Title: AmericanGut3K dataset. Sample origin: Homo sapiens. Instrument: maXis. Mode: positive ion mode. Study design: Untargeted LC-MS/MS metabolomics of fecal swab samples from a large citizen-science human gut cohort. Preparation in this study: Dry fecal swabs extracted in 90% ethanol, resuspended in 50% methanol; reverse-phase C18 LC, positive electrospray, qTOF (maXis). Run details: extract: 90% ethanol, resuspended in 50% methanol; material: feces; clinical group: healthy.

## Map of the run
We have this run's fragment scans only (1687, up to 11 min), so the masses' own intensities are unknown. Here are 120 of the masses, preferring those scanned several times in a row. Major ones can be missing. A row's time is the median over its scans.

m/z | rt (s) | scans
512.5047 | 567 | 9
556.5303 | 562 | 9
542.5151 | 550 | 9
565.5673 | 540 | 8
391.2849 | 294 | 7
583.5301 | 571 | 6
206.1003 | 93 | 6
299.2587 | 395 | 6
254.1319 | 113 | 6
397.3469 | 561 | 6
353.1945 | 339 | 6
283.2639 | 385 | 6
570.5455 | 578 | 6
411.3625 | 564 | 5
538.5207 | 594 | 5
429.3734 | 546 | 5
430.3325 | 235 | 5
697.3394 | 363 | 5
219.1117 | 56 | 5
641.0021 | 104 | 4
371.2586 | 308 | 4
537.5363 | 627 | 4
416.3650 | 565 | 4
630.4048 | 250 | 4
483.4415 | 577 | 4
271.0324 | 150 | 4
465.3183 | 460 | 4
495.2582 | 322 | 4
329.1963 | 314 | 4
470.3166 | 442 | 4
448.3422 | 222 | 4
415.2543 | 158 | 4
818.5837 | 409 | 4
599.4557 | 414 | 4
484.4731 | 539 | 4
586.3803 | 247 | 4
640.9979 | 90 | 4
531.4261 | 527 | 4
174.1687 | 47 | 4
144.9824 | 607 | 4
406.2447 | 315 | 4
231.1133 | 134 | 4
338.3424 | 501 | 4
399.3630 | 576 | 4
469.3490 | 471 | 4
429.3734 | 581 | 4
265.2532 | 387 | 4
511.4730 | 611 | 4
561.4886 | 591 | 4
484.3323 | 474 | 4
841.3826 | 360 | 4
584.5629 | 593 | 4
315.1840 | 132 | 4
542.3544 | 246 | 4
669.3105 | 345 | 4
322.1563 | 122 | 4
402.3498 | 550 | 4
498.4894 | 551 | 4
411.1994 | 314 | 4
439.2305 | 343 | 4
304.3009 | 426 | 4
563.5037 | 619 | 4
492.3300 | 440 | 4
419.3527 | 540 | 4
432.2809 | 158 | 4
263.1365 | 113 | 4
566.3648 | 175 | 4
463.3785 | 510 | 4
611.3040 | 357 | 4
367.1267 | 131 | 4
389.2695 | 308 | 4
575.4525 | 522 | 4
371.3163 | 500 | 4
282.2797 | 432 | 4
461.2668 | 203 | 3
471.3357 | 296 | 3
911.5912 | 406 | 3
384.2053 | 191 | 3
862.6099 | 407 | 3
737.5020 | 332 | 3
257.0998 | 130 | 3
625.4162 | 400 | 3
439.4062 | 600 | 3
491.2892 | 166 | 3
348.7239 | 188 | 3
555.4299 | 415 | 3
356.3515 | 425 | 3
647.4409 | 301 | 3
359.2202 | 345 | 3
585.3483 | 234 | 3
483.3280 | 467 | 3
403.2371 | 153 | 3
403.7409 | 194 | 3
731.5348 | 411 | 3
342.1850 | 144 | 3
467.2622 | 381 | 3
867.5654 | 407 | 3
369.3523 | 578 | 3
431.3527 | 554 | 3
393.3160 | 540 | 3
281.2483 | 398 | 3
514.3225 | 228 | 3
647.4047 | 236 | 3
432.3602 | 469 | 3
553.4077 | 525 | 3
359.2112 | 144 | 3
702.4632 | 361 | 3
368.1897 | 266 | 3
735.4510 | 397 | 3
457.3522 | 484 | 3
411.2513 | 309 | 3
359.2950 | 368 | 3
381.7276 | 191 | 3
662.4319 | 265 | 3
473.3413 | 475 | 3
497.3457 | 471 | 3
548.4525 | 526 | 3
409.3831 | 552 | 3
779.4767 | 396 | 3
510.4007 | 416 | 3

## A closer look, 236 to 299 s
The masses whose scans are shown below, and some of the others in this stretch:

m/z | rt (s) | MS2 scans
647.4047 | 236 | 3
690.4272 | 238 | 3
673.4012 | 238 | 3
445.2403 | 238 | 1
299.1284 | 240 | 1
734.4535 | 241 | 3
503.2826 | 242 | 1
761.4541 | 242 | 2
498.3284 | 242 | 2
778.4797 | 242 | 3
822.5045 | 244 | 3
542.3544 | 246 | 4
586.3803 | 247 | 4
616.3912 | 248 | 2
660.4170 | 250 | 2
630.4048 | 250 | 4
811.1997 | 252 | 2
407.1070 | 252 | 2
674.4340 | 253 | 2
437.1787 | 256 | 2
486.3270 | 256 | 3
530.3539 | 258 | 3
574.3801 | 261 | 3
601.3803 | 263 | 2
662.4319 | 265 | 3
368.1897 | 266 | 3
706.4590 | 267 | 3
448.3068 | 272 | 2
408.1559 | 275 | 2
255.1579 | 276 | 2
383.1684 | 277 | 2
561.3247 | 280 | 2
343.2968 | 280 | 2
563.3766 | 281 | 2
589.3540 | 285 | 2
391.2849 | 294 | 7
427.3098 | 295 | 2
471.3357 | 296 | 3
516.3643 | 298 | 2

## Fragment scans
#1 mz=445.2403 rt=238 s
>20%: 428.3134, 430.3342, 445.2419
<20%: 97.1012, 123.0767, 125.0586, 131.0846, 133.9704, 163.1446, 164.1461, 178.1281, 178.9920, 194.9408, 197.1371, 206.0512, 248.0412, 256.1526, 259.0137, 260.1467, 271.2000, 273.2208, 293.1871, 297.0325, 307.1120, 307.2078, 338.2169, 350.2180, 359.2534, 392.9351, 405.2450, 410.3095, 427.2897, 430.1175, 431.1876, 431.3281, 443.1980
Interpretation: Small ions: 163.1446 C7H19N2O2+, 97.1012 C7H13+. Formula: undetermined. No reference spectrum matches.

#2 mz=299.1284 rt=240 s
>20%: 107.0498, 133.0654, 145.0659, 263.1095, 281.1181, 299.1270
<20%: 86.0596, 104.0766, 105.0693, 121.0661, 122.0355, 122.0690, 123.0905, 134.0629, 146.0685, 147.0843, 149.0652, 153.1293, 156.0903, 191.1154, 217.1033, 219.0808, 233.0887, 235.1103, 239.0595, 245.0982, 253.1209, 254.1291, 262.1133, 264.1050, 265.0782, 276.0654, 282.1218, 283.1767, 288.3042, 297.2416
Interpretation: Tentatively Enterolactone, O=C1OCC(Cc2cccc(O)c2)C1Cc1cccc(O)c1 or a related isomer (C18H18O4, [M+H]+). A better scan would help confirm this.
Possible structures for C18H18O4 [M+H]+ (probability):
  Enterolactone, O=C1OCC(Cc2cccc(O)c2)C1Cc1cccc(O)c1 0.31
  3,4-bis[(4-hydroxyphenyl)methyl]oxolan-2-one, O=C1OCC(Cc2ccc(O)cc2)C1Cc1ccc(O)cc1 0.06
  not listed 0.63
Assigned peaks:
  105.0693 = C8H9+
  107.0498 = C7H7O+
  133.0654 = C9H9O+
  145.0659 = C10H9O+
  219.0808 = C16H11O+
  281.1181 = C18H17O3+
  299.1270 = C18H19O4+ precursor

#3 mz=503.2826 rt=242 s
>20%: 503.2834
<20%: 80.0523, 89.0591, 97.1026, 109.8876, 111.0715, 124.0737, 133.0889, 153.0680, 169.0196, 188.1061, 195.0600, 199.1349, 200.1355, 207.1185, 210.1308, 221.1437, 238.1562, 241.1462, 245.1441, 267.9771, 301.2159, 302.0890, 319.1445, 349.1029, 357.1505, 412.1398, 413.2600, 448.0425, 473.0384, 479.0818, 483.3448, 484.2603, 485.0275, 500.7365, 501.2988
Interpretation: Ion formula probably C23H44NaO10+. Another ion of the same compound would help confirm this.

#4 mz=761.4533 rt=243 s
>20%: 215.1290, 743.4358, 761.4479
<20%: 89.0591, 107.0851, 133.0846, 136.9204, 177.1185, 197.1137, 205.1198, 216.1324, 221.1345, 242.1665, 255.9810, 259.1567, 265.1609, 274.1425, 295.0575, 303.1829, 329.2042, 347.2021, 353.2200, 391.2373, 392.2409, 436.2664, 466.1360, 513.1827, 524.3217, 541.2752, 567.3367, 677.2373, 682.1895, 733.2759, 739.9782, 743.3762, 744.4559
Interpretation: Likely formula C35H68O17 ([M+H]+, ion C35H69O17+). A better scan would help confirm this.
Possible structures for C35H68O17 [M+H]+ (probability):
  O=C(O)CCCCCCCC(=O)OCCOCCOCCOCCOCCOCCOCCOCCOCCOCCOCCOCCOCCO (in silico) 0.15
  not listed 0.85
Assigned peaks:
  89.0591 = C4H9O2+
  107.0851 = C8H11+
  215.1290 = C11H19O4+
  347.2021 = C24H27O2+
  567.3367 = C27H51O12+
  761.4479 = C35H69O17+ precursor

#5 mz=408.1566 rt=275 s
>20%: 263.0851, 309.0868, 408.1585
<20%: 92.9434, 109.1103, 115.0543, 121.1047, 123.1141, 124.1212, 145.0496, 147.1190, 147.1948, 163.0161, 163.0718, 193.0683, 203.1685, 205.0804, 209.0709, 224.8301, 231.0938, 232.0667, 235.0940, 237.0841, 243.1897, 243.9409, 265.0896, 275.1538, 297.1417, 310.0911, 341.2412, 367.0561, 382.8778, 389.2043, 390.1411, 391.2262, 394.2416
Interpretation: Small ions: 145.0496 C6H9O4+, 115.0543 C9H7+. Formula: undetermined. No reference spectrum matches.

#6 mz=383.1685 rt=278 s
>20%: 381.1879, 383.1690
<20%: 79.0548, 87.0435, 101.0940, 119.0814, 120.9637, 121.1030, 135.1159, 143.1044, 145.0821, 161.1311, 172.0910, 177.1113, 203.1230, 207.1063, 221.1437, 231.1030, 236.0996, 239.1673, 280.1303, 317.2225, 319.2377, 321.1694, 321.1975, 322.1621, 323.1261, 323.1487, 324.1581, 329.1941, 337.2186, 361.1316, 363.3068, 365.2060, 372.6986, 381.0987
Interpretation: Ion formula probably C17H28NaO8+. A better scan would help confirm this.

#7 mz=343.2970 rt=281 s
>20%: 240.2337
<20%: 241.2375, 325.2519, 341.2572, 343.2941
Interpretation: Ion formula probably C19H39N2O3+.

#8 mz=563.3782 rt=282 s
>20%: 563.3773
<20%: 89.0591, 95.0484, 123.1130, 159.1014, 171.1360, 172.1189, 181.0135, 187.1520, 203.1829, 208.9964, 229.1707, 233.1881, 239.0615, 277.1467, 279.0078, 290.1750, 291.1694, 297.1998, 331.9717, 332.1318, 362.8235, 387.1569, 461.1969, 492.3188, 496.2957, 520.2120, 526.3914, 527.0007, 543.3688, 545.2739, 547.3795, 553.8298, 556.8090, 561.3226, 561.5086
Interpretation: The ion is C27H56NaO10+. Another ion of the same compound would help confirm this.

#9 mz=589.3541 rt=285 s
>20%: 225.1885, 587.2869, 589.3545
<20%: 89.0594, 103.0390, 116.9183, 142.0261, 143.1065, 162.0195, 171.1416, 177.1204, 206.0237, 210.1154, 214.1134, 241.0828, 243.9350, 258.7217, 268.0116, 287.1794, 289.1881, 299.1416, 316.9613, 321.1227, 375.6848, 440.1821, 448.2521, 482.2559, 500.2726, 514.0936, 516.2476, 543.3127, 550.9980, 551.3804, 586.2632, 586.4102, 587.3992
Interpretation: Neutral losses: C2H6O to 543.3127. Small ions: 143.1065 C8H15O2+, 103.0390 C4H7O3+, 89.0594 C4H9O2+. Formula: undetermined. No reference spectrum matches.

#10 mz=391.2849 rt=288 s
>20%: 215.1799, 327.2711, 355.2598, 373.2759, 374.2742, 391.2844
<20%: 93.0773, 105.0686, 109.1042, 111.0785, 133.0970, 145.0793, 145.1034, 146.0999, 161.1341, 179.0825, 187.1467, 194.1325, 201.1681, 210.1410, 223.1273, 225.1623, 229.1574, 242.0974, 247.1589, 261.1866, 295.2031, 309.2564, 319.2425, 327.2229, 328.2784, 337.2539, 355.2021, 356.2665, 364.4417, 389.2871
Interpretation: The ion is C24H39O4+. A better scan would help confirm this.

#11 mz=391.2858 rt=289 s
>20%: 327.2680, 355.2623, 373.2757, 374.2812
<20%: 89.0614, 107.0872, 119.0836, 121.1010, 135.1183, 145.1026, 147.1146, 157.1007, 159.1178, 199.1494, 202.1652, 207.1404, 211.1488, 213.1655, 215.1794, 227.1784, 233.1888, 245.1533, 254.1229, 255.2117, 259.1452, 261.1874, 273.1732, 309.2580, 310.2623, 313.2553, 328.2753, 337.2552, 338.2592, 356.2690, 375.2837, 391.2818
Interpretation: [M+H]+ of C24H38O4; best candidate, uncertain: 12-Ketolithocholic acid, CC(CCC(=O)O)C1CCC2C3CCC4CC(O)CCC4(C)C3CC(=O)C12C.

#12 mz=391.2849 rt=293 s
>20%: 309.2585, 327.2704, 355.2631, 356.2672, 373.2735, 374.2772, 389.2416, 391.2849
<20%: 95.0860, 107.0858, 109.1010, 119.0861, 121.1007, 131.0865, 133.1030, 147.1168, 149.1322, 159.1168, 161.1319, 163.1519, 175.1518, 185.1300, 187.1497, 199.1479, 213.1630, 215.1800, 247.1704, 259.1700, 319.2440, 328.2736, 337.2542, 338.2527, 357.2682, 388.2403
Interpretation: [M+H]+ of C24H38O4; best candidate, uncertain: 12-Ketolithocholic acid, CC(CCC(=O)O)C1CCC2C3CCC4CC(O)CCC4(C)C3CC(=O)C12C. Class: Steroids and steroid derivatives.
Possible structures for C24H38O4 [M+H]+ (probability):
  12-Ketolithocholic acid, CC(CCC(=O)O)C1CCC2C3CCC4CC(O)CCC4(C)C3CC(=O)C12C 0.58
  CC(CCC(=O)O)C1CCC2C3CCC4CCCCC4(C)C3C(=O)C(O)C12C 0.07
  3beta-Hydroxy-11-oxo-5beta-cholan-24-oic Acid, CC(CCC(=O)O)C1CCC2C3CCC4CC(O)CCC4(C)C3C(=O)CC12C 0.04
  3a,7k-chenodeoxy-cholic-acid, CC(CCC(=O)O)C1CCC2C3C(=O)CC4CC(O)CCC4(C)C3CCC12C 0.04
  7beta-Hydroxy-12-oxo-5beta-cholan-24-oic Acid, CC(CCC(=O)O)C1CCC2C3C(O)CC4CCCCC4(C)C3CC(=O)C12C 0.04
  not listed 0.23
Assigned peaks:
  121.1007 = C9H13+
  147.1168 = C11H15+
  149.1322 = C11H17+
  159.1168 = C12H15+
  161.1319 = C12H17+
  199.1479 = C15H19+
  215.1800 = C16H23+
  309.2585 = C23H33+
  337.2542 = C24H33O+
  355.2631 = C24H35O2+
  373.2735 = C24H37O3+
  391.2849 = C24H39O4+ precursor

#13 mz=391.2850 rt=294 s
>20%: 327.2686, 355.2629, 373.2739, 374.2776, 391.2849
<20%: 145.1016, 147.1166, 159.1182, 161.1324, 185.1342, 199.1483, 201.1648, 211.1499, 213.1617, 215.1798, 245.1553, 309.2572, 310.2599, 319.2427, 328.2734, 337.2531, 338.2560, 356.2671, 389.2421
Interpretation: [M+H]+ of C24H38O4; best candidate, uncertain: 12-Ketolithocholic acid, CC(CCC(=O)O)C1CCC2C3CCC4CC(O)CCC4(C)C3CC(=O)C12C.
Possible structures for C24H38O4 [M+H]+ (probability):
  12-Ketolithocholic acid, CC(CCC(=O)O)C1CCC2C3CCC4CC(O)CCC4(C)C3CC(=O)C12C 0.59
  CC(CCC(=O)O)C1CCC2C3CCC4CCCCC4(C)C3C(=O)C(O)C12C 0.07
  3beta-Hydroxy-11-oxo-5beta-cholan-24-oic Acid, CC(CCC(=O)O)C1CCC2C3CCC4CC(O)CCC4(C)C3C(=O)CC12C 0.04
  3a,7k-chenodeoxy-cholic-acid, CC(CCC(=O)O)C1CCC2C3C(=O)CC4CC(O)CCC4(C)C3CCC12C 0.04
  7beta-Hydroxy-12-oxo-5beta-cholan-24-oic Acid, CC(CCC(=O)O)C1CCC2C3C(O)CC4CCCCC4(C)C3CC(=O)C12C 0.04
  not listed 0.22
Assigned peaks:
  145.1016 = C11H13+
  147.1166 = C11H15+
  161.1324 = C12H17+
  199.1483 = C15H19+
  201.1648 = C15H21+
  215.1798 = C16H23+
  309.2572 = C23H33+
  319.2427 = C24H31+
  327.2686 = C23H35O+
  337.2531 = C24H33O+
  355.2629 = C24H35O2+
  373.2739 = C24H37O3+
  391.2849 = C24H39O4+ precursor

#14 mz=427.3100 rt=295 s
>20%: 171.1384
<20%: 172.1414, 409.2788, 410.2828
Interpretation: Small ions: 171.1384 C10H19O2+. Formula candidates: C22H43N4O2S+ 0.25. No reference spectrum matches.

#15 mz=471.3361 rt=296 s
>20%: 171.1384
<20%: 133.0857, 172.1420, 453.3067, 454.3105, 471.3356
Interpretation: Small ions: 171.1384 C10H19O2+. Formula candidates: C24H47N4O3S+ 0.29. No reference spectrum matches.

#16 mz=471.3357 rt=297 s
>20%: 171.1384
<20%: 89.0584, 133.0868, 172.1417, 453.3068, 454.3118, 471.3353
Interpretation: Small ions: 171.1384 C10H19O2+. Formula candidates: C24H47N4O3S+ 0.11. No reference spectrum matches.

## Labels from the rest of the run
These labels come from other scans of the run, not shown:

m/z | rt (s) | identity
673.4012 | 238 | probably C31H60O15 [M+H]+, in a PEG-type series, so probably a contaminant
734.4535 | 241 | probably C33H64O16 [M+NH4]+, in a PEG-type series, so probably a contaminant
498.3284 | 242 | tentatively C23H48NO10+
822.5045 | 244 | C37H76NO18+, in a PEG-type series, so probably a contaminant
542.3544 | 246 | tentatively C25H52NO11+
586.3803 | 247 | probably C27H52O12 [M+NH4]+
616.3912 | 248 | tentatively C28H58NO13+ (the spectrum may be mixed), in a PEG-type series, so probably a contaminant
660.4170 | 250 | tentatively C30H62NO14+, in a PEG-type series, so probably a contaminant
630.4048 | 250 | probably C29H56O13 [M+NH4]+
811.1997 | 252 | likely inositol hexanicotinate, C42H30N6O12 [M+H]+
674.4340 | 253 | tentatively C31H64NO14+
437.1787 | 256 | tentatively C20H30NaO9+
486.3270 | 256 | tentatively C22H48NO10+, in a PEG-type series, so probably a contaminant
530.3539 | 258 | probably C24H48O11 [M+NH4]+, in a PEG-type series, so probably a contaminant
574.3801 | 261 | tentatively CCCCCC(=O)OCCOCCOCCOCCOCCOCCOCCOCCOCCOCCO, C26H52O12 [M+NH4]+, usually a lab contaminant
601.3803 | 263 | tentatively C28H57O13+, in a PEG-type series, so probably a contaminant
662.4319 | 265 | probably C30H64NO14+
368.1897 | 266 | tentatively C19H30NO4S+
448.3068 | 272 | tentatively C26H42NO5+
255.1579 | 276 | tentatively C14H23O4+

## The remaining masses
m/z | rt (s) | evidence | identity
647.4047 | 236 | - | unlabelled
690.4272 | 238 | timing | probably [M+NH4]+ of the molecule that gives 673.4012 (C31H60O15), in a PEG-type series, so probably a contaminant
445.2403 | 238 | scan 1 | unlabelled
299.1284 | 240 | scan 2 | tentatively Enterolactone or an isomer, C18H18O4 [M+H]+
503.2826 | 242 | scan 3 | tentatively C23H44NaO10+
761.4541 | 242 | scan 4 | probably C35H68O17 [M+H]+, in a PEG-type series, so probably a contaminant
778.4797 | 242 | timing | probably [M+NH4]+ of the molecule that gives 761.4541 (C35H68O17), in a PEG-type series, so probably a contaminant
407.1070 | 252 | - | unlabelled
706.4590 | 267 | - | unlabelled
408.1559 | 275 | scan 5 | unlabelled
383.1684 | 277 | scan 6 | tentatively C17H28NaO8+
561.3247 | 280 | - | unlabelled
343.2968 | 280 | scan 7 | tentatively C19H39N2O3+
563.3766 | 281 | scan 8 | probably C27H56NaO10+
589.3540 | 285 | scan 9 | unlabelled
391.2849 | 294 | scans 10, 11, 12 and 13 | tentatively 12-Ketolithocholic acid, C24H38O4 [M+H]+
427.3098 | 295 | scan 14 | unlabelled
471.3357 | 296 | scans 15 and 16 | unlabelled
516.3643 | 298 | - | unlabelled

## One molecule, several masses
- At 238 s, 2 masses probably come from one molecule, C31H60O15, in a PEG-type series, so probably a contaminant: 673.4012 [M+H]+ and 690.4272 [M+NH4]+.
- At 242 s, 2 masses probably come from one molecule, C35H68O17, in a PEG-type series, so probably a contaminant: 761.4541 [M+H]+ and 778.4797 [M+NH4]+.